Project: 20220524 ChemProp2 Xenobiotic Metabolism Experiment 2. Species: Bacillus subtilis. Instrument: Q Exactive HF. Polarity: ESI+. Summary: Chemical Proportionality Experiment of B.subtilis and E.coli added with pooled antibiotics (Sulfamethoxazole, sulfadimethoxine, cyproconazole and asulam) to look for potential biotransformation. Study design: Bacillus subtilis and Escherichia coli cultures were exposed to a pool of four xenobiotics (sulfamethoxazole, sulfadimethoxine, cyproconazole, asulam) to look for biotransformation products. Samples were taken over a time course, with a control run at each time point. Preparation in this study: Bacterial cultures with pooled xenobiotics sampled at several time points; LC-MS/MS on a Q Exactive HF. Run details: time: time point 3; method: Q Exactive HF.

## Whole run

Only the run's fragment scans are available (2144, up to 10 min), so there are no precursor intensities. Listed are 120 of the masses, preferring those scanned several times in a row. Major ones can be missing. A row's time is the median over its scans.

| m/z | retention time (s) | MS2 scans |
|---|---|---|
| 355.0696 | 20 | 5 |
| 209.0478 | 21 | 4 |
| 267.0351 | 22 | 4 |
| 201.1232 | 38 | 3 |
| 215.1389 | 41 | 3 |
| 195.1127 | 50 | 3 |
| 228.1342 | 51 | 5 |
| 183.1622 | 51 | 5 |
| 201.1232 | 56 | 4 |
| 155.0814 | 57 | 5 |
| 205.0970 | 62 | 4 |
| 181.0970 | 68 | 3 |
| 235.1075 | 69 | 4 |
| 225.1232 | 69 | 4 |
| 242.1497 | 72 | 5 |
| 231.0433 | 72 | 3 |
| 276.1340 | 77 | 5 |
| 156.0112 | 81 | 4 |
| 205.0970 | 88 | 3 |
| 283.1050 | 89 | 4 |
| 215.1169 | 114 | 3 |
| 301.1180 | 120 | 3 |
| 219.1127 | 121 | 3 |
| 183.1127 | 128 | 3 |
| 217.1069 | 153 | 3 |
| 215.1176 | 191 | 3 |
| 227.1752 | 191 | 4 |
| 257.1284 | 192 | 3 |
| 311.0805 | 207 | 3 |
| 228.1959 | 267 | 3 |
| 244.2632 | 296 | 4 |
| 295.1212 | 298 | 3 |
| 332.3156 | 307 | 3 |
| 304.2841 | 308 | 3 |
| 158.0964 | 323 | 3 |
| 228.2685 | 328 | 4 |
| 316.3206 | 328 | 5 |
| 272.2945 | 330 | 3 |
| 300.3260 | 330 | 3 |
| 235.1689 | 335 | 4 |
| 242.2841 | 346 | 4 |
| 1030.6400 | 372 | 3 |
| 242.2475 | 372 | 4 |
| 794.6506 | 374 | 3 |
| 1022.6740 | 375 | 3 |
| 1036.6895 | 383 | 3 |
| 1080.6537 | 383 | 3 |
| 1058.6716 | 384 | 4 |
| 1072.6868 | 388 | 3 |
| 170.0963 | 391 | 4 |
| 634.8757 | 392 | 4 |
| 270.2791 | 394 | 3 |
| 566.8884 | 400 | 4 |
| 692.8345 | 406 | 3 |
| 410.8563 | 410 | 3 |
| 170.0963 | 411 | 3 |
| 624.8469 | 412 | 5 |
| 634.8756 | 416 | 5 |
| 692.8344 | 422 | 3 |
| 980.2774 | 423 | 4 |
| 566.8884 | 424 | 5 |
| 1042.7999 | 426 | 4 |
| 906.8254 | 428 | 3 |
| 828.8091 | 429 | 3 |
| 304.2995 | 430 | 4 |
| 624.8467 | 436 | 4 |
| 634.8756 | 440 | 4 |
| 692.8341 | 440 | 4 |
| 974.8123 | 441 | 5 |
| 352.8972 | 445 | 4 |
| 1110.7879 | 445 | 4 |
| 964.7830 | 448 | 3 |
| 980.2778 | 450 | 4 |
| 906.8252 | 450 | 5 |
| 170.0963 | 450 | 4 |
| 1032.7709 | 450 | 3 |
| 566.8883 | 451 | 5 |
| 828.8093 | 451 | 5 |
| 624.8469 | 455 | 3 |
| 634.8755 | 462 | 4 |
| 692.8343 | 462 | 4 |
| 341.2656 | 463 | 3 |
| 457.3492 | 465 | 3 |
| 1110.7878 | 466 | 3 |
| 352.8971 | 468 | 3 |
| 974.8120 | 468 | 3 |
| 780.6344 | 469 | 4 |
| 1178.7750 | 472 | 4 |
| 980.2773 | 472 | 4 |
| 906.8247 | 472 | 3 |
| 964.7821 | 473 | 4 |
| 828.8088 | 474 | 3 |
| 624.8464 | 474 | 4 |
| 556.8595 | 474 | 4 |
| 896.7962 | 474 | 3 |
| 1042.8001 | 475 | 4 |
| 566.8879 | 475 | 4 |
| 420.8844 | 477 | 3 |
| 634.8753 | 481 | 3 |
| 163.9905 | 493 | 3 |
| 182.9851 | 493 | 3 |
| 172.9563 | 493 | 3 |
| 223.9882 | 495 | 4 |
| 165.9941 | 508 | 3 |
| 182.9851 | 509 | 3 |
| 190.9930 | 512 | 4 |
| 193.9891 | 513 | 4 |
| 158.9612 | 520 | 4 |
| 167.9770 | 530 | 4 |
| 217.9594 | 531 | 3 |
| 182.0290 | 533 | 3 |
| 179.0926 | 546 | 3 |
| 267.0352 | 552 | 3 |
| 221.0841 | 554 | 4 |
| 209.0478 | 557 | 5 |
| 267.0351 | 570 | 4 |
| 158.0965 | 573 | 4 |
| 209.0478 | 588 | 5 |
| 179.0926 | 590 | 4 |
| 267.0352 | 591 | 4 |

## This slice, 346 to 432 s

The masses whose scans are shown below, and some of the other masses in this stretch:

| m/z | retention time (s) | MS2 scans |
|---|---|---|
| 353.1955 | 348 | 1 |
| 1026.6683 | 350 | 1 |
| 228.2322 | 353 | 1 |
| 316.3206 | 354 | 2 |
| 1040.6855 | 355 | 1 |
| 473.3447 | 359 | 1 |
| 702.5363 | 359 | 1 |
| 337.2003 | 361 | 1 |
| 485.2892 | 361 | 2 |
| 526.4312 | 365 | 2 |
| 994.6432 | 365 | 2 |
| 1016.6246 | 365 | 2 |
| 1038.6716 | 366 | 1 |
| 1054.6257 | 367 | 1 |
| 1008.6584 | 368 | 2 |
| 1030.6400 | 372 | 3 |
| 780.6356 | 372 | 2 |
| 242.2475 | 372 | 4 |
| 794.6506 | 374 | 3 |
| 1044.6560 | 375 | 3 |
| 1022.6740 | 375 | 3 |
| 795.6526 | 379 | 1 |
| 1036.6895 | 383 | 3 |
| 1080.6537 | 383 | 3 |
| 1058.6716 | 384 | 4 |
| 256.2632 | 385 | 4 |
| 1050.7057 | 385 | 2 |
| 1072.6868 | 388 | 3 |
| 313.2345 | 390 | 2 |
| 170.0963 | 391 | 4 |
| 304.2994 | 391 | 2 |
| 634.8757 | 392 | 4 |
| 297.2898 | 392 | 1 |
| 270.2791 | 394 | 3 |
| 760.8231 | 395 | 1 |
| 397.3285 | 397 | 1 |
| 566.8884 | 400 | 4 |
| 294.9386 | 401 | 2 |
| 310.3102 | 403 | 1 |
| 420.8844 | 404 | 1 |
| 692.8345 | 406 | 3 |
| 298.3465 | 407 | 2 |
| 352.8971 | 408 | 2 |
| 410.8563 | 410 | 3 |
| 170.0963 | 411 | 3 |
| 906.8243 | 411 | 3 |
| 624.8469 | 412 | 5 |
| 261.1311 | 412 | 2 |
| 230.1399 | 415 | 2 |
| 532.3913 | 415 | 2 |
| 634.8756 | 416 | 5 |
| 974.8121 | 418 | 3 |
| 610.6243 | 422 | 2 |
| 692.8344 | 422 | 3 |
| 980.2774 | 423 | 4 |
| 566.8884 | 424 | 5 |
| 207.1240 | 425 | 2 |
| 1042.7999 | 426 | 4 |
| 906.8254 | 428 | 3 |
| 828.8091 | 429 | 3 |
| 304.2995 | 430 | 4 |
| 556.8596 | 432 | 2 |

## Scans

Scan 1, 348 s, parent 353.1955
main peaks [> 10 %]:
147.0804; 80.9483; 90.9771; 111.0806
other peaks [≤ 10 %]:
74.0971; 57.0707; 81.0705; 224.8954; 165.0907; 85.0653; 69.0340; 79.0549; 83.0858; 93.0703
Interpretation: C19H29O6+; most likely C19H28O6 as [M+H]+. No structure assigned.
Assigned peaks:
165.0907: C10H13O2+
147.0804: C10H11O+
111.0806: C7H11O+
93.0703: C7H9+
85.0653: C5H9O+
83.0858: C6H11+
81.0705: C6H9+
79.0549: C6H7+
69.0340: C4H5O+
57.0707: C4H9+

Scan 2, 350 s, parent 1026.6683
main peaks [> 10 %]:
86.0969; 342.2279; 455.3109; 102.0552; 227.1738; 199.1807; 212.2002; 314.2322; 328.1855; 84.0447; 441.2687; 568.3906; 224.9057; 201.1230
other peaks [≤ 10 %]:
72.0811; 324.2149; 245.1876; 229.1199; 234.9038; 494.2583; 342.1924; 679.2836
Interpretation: C51H92N7O14+; most likely C51H91N7O14 as [M+H]+. No structure assigned.
Ranked candidates for C51H91N7O14 [M+H]+:
CC(C)CCCCCCCC(O)CC(=O)NC(CCC(=O)O)C(=O)NC(CC(C)C)C(=O)NC(CC(C)C)C(=O)NC(C(=O)NC(CC(=O)O)C(=O)NC(CC(C)C)C(=O)NC(CC(C)C)C(=O)O)C(C)C 0.28
none of these 0.72
Assigned peaks:
568.3906: C25H54N5O9+
455.3109: C24H43N2O6+
441.2687: C20H41O10+
342.2279: C18H32NO5+
342.1924: C18H24N5O2+
328.1855: C13H24N6O4+•
324.2149: C14H26N7O2+
314.2322: C17H32NO4+
229.1199: C11H13N6+
212.2002: C13H26NO+
201.1230: C9H17N2O3+
199.1807: C11H23N2O+
102.0552: C4H8NO2+
86.0969: C5H12N+
84.0447: C4H6NO+
72.0811: C4H10N+

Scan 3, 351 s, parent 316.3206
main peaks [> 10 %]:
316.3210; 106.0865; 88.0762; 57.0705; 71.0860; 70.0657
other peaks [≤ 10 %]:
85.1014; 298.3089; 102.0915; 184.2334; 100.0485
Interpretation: The ion is C19H42NO2+.
Assigned peaks:
316.3210: C19H42NO2+ (precursor)
85.1014: C6H13+
71.0860: C5H11+
57.0705: C4H9+

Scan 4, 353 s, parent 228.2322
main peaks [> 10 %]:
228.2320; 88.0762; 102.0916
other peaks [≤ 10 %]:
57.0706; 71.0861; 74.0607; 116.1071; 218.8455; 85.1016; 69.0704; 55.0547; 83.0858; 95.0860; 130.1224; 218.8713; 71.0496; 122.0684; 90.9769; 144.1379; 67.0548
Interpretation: [M+H]+ of C14H29NO: Tetradecanamide, CCCCCCCCCCCCCC(N)=O, or an isomer much like it.
Assigned peaks:
228.2320: C14H30NO+ (precursor)
144.1379: C8H18NO+ loss of C6H12
130.1224: C7H16NO+ loss of C7H14
116.1071: C6H14NO+
102.0916: C5H12NO+
95.0860: C7H11+
88.0762: C4H10NO+
85.1016: C6H13+
83.0858: C6H11+
74.0607: C3H8NO+
71.0861: C5H11+
71.0496: C4H7O+
69.0704: C5H9+
67.0548: C5H7+
57.0706: C4H9+
55.0547: C4H7+

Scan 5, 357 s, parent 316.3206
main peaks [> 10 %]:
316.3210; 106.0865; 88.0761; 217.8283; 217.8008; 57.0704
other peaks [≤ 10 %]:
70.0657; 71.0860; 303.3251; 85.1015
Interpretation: The ion is C19H42NO2+.
Assigned peaks:
316.3210: C19H42NO2+ (precursor)
106.0865: C4H12NO2+
88.0761: C4H10NO+
85.1015: C6H13+
71.0860: C5H11+
70.0657: C4H8N+
57.0704: C4H9+

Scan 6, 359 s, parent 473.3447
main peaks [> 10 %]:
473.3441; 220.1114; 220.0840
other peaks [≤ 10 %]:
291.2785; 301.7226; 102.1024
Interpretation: Tentative composition C24H50NaO7+. Another ion of the same compound would help confirm this.

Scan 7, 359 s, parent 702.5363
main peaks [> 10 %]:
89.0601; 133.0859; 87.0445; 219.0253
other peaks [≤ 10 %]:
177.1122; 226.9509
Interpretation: Tentatively CCCCCCCCCCCCCOCCOCCOCCOCCOCCOCCOCCOCCOCCOCCOCCO or a related isomer (C35H72O12, [M+NH4]+).
Assigned peaks:
177.1122: C8H17O4+
133.0859: C6H13O3+
89.0601: C4H9O2+
87.0445: C4H7O2+

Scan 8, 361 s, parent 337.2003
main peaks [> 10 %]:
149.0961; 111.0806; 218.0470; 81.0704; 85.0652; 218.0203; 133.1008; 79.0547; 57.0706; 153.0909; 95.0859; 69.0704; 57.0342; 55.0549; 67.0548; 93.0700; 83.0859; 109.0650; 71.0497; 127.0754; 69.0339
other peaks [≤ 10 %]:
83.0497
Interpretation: C19H29O5+; most likely C19H28O5 as [M+H]+. No structure assigned.
Assigned peaks:
153.0909: C9H13O2+
149.0961: C10H13O+
133.1008: C10H13+
127.0754: C7H11O2+
111.0806: C7H11O+
109.0650: C7H9O+
95.0859: C7H11+
93.0700: C7H9+
85.0652: C5H9O+
83.0859: C6H11+
83.0497: C5H7O+
81.0704: C6H9+
79.0547: C6H7+
71.0497: C4H7O+
69.0704: C5H9+
69.0339: C4H5O+
67.0548: C5H7+
57.0706: C4H9+
57.0342: C3H5O+
55.0549: C4H7+

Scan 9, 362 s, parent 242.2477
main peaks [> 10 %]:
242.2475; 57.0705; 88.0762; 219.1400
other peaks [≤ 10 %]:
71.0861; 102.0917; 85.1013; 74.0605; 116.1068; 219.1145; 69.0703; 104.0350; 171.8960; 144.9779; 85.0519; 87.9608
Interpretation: C15H32NO+; most likely C15H31NO as [M+H]+. No structure assigned.
Ranked candidates for C15H31NO [M+H]+:
Pentadecanamide, CCCCCCCCCCCCCCC(N)=O 0.21
N-tridecylacetamide, CCCCCCCCCCCCCNC(C)=O 0.06
none of these 0.73
Assigned peaks:
242.2475: C15H32NO+ (precursor)
116.1068: C6H14NO+
102.0917: C5H12NO+
88.0762: C4H10NO+
85.1013: C6H13+
74.0605: C3H8NO+
71.0861: C5H11+
69.0703: C5H9+
57.0705: C4H9+

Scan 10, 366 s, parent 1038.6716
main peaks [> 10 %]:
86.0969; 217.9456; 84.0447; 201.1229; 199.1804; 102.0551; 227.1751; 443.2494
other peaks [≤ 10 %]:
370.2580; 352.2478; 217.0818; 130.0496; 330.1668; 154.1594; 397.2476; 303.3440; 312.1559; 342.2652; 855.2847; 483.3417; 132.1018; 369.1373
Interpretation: C52H92N7O14+; most likely C52H91N7O14 as [M+H]+. No structure assigned.
Assigned peaks:
369.1373: C10H21N6O9+
352.2478: C20H34NO4+
342.2652: C20H32N5+
227.1751: C12H23N2O2+
217.0818: C8H13N2O5+
201.1229: C9H17N2O3+
199.1804: C11H23N2O+
154.1594: C10H20N+
132.1018: C6H14NO2+
130.0496: C5H8NO3+
102.0551: C4H8NO2+
86.0969: C5H12N+
84.0447: C4H6NO+

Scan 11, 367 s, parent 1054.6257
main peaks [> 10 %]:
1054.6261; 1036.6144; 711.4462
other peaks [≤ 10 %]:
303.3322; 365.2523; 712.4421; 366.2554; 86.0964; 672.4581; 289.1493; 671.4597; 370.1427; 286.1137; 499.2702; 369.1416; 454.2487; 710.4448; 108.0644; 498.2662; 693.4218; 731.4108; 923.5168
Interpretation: Precursor loses H2O to 1036.6144. Low-mass fragments fit 86.0964 C5H12N+.

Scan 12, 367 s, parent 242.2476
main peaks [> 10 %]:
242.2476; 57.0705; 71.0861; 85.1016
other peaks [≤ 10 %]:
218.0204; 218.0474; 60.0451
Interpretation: The ion is C15H32NO+.
Assigned peaks:
242.2476: C15H32NO+ (precursor)
85.1016: C6H13+
71.0861: C5H11+
60.0451: C2H6NO+
57.0705: C4H9+

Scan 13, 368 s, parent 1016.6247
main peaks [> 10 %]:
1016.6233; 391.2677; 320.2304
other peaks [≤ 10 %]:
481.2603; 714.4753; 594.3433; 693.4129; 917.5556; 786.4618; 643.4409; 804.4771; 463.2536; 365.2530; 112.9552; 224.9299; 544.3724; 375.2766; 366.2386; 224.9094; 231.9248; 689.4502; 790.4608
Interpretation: C50H87N7NaO13+; most likely C50H87N7O13 as [M+Na]+. No structure assigned.
Ranked candidates for C50H87N7O13 [M+Na]+:
CC(C)CCCCCCCC1CC(=O)NC(CCC(=O)O)C(=O)NC(CC(C)C)C(=O)NC(CC(C)C)C(=O)NC(C(C)C)C(=O)NC(CC(=O)O)C(=O)NC(CC(C)C)C(=O)NC(C(C)C)C(=O)O1 0.43
CCC(C)CCCCCCC1CC(=O)NC(CCC(=O)O)C(=O)NC(CC(C)C)C(=O)NC(CC(C)C)C(=O)NC(C(C)C)C(=O)NC(CC(=O)O)C(=O)NC(CC(C)C)C(=O)NC(C(C)C)C(=O)O1 0.06
none of these 0.51
Assigned peaks:
1016.6233: C50H87N7NaO13+ (precursor)
917.5556: C45H78N6NaO12+ loss of C5H9NO
790.4608: C40H64N5O11+
391.2677: C19H36N4NaO3+
320.2304: C16H31N3NaO2+

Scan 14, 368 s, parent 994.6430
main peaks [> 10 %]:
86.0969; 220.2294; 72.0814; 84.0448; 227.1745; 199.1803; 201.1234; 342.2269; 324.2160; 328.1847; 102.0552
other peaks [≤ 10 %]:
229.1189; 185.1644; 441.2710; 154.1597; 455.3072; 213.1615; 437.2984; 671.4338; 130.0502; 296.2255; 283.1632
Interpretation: Appears at about the same time as scan 13, and the two masses fit one molecule, C50H87N7O13, as [M+Na]+ there and [M+H]+ here. The ion is then C50H88N7O13+.
Assigned peaks:
441.2710: C21H37N4O6+
324.2160: C16H28N4O3+•
201.1234: C9H17N2O3+
199.1803: C11H23N2O+
185.1644: C10H21N2O+
154.1597: C10H20N+
130.0502: C5H8NO3+
102.0552: C4H8NO2+
86.0969: C5H12N+
84.0448: C4H6NO+
72.0814: C4H10N+

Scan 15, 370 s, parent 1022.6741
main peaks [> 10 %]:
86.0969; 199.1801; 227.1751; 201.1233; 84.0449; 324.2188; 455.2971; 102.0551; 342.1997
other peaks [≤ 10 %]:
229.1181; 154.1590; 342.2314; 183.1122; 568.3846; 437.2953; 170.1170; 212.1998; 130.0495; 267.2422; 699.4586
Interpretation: C52H92N7O13+; most likely C52H91N7O13 as [M+H]+. No structure assigned.
Assigned peaks:
699.4586: C40H63N2O8+
437.2953: C31H37N2+
324.2188: C19H26N5+
229.1181: C10H17N2O4+
227.1751: C12H23N2O2+
201.1233: C9H17N2O3+
199.1801: C11H23N2O+
183.1122: C9H15N2O2+
170.1170: C9H16NO2+
154.1590: C10H20N+
130.0495: C5H8NO3+
102.0551: C4H8NO2+
86.0969: C5H12N+
84.0449: C4H6NO+

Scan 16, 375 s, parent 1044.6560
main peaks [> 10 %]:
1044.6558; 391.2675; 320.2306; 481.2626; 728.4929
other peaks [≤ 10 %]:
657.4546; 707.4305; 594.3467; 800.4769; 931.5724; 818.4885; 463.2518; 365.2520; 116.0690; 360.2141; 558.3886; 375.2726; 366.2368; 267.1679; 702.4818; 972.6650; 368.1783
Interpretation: Appears at about the same time as scan 15, and together they fit one molecule, C52H91N7O13, as [M+H]+ there and [M+Na]+ here. Level 2: Surfactin B | C52H91N7O13 | [M+Na]+ | CC(C)CCCCCCCCC1CC(=O)NC(CCC(=O)O)C(=O)NC(CC(C)C)C(=O)NC(CC(C)C)C(=O)NC(C(C)C)C(=O)NC(CC(=O)O)C(=O)NC(CC(C)C)C(=O)NC(CC(C)C)C(=O)O1 The spectrum does not place double bonds or branches.
Assigned peaks:
1044.6558: C52H91N7NaO13+ (precursor)
931.5724: C46H80N6NaO12+
365.2520: C17H34N4NaO3+
320.2306: C16H31N3NaO2+
267.1679: C12H24N2NaO3+

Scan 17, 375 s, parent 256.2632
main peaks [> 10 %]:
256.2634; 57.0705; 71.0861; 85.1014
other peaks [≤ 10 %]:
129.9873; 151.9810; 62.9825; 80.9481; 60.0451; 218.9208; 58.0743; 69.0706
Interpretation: C16H34NO+; most likely C16H33NO as [M+H]+. No structure assigned.
Assigned peaks:
256.2634: C16H34NO+ (precursor)
85.1014: C6H13+
71.0861: C5H11+
69.0706: C5H9+
60.0451: C2H6NO+
57.0705: C4H9+

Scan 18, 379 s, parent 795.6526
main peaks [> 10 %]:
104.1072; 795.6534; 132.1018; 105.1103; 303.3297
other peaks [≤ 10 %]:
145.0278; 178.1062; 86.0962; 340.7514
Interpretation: Low-mass fragments fit 132.1018 C6H14NO2+, 104.1072 C5H14NO+, 86.0962 C5H12N+.

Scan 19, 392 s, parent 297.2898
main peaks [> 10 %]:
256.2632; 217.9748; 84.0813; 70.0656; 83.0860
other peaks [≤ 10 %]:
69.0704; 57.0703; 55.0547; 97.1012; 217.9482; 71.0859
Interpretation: Tentative composition C18H37N2O+.
Assigned peaks:
256.2632: C16H34NO+ loss of C2H3N
97.1012: C7H13+
84.0813: C5H10N+
83.0860: C6H11+
71.0859: C5H11+
70.0656: C4H8N+
69.0704: C5H9+
57.0703: C4H9+
55.0547: C4H7+

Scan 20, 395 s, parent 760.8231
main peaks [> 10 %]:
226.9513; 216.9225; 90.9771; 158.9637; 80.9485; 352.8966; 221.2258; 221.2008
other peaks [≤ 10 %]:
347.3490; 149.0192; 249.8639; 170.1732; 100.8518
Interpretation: Probably not a sample metabolite as such: salt cluster ion, C10H10O20ClNa12+.

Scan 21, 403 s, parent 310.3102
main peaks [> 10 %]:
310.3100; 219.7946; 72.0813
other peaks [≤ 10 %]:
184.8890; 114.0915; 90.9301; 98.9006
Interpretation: C20H40NO+; most likely C20H39NO as [M+H]+. No structure assigned.

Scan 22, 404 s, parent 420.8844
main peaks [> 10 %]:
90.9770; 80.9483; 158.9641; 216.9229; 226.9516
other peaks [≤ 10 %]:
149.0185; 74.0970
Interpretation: Likely inorganic or metal-containing ion.

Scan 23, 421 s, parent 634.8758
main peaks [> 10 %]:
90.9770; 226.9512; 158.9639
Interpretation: Likely salt cluster ion.

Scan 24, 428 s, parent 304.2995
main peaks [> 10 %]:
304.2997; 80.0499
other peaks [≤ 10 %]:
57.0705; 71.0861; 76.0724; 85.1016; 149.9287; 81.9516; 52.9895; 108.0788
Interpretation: [M]+ of C21H38N: Cetylpyridinium, CCCCCCCCCCCCCCCC[n+]1ccccc1, or an isomer much like it. Class: Pyridines and derivatives.
Assigned peaks:
304.2997: C21H38N+ (precursor)
85.1016: C6H13+
80.0499: C5H6N+
71.0861: C5H11+
57.0705: C4H9+

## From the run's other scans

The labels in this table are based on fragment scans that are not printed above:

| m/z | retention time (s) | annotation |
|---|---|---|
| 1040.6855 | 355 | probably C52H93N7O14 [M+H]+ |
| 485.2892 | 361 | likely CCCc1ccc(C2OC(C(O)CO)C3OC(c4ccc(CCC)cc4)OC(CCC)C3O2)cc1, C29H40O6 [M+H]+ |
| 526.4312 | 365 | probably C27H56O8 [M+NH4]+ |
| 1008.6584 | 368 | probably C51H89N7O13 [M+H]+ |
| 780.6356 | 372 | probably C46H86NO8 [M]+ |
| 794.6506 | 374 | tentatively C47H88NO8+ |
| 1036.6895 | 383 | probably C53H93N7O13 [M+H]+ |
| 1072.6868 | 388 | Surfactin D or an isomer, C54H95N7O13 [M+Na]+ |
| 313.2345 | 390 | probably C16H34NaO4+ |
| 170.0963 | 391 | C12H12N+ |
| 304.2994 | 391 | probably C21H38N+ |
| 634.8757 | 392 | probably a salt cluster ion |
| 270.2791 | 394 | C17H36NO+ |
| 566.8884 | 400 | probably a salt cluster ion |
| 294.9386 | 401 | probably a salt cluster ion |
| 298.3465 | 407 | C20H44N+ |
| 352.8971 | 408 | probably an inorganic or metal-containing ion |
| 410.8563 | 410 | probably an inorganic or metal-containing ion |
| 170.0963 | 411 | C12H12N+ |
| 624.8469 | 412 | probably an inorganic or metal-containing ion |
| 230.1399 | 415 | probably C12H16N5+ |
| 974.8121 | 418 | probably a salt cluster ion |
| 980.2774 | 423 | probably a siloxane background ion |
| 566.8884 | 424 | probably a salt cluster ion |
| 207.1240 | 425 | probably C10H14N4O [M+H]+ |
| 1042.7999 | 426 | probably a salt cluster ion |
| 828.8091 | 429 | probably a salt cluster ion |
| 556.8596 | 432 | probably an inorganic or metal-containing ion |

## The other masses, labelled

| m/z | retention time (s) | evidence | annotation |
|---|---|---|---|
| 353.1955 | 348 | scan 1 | probably C19H28O6 [M+H]+ |
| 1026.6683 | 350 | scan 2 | probably C51H91N7O14 [M+H]+ |
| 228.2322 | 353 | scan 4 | Tetradecanamide or an isomer, C14H29NO [M+H]+, usually a lab contaminant |
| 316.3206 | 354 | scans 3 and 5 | C19H42NO2+ |
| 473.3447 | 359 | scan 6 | tentatively C24H50NaO7+ |
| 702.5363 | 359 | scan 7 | tentatively CCCCCCCCCCCCCOCCOCCOCCOCCOCCOCCOCCOCCOCCOCCOCCO or an isomer, C35H72O12 [M+NH4]+, usually a lab contaminant |
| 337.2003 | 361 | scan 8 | probably C19H28O5 [M+H]+ |
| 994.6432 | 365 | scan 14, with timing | probably [M+H]+ of the molecule that gives 1016.6246 (C50H87N7O13) |
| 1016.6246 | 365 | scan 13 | probably C50H87N7O13 [M+Na]+ |
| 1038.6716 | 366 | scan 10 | probably C52H91N7O14 [M+H]+ |
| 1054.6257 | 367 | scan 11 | unlabelled |
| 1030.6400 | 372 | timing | probably [M+Na]+ of the molecule that gives 1008.6584 (C51H89N7O13) |
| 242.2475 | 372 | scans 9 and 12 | probably C15H31NO [M+H]+ |
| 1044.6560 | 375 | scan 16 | putatively Surfactin B or an isomer, C52H91N7O13 [M+Na]+ |
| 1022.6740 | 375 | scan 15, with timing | probably [M+H]+ of the molecule that gives 1044.6560 (putatively Surfactin B or an isomer) |
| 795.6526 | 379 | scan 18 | unlabelled |
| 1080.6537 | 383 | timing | probably [M+2Na-H]+ of the molecule that gives 1036.6895 (C53H93N7O13) |
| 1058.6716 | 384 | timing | probably [M+Na]+ of the molecule that gives 1036.6895 (C53H93N7O13) |
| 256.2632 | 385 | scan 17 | probably C16H33NO [M+H]+ |
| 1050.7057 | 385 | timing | probably [M+H]+ of the molecule that gives 1072.6868 (Surfactin D or an isomer) |
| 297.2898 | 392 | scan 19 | tentatively C18H37N2O+ |
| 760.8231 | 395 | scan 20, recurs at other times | probably a salt cluster ion (perhaps background, or a peak's tail) |
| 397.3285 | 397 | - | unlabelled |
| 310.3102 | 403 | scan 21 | probably C20H39NO [M+H]+ |
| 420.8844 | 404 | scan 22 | probably an inorganic or metal-containing ion |
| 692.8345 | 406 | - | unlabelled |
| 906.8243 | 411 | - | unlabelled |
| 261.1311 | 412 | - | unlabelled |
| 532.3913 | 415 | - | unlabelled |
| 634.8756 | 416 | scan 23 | probably a salt cluster ion |
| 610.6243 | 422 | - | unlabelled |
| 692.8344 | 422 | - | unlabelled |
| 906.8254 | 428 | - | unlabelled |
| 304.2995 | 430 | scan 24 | Cetylpyridinium or an isomer, C21H38N [M]+, usually a lab contaminant |

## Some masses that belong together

- At 365 s, 2 masses probably come from one molecule, C50H87N7O13: 1016.6246 [M+Na]+ and 994.6432 [M+H]+.
- At 368 s, 2 masses probably come from one molecule, C51H89N7O13: 1008.6584 [M+H]+ and 1030.6400 [M+Na]+.
- At 375 s, 2 masses probably come from one molecule, putatively Surfactin B or an isomer (C52H91N7O13): 1044.6560 [M+Na]+ and 1022.6740 [M+H]+.
- At 383 s, 3 masses probably come from one molecule, C53H93N7O13: 1036.6895 [M+H]+, 1058.6716 [M+Na]+ and 1080.6537 [M+2Na-H]+.
- At 388 s, 2 masses probably come from one molecule, Surfactin D or an isomer (C54H95N7O13): 1072.6868 [M+Na]+ and 1050.7057 [M+H]+.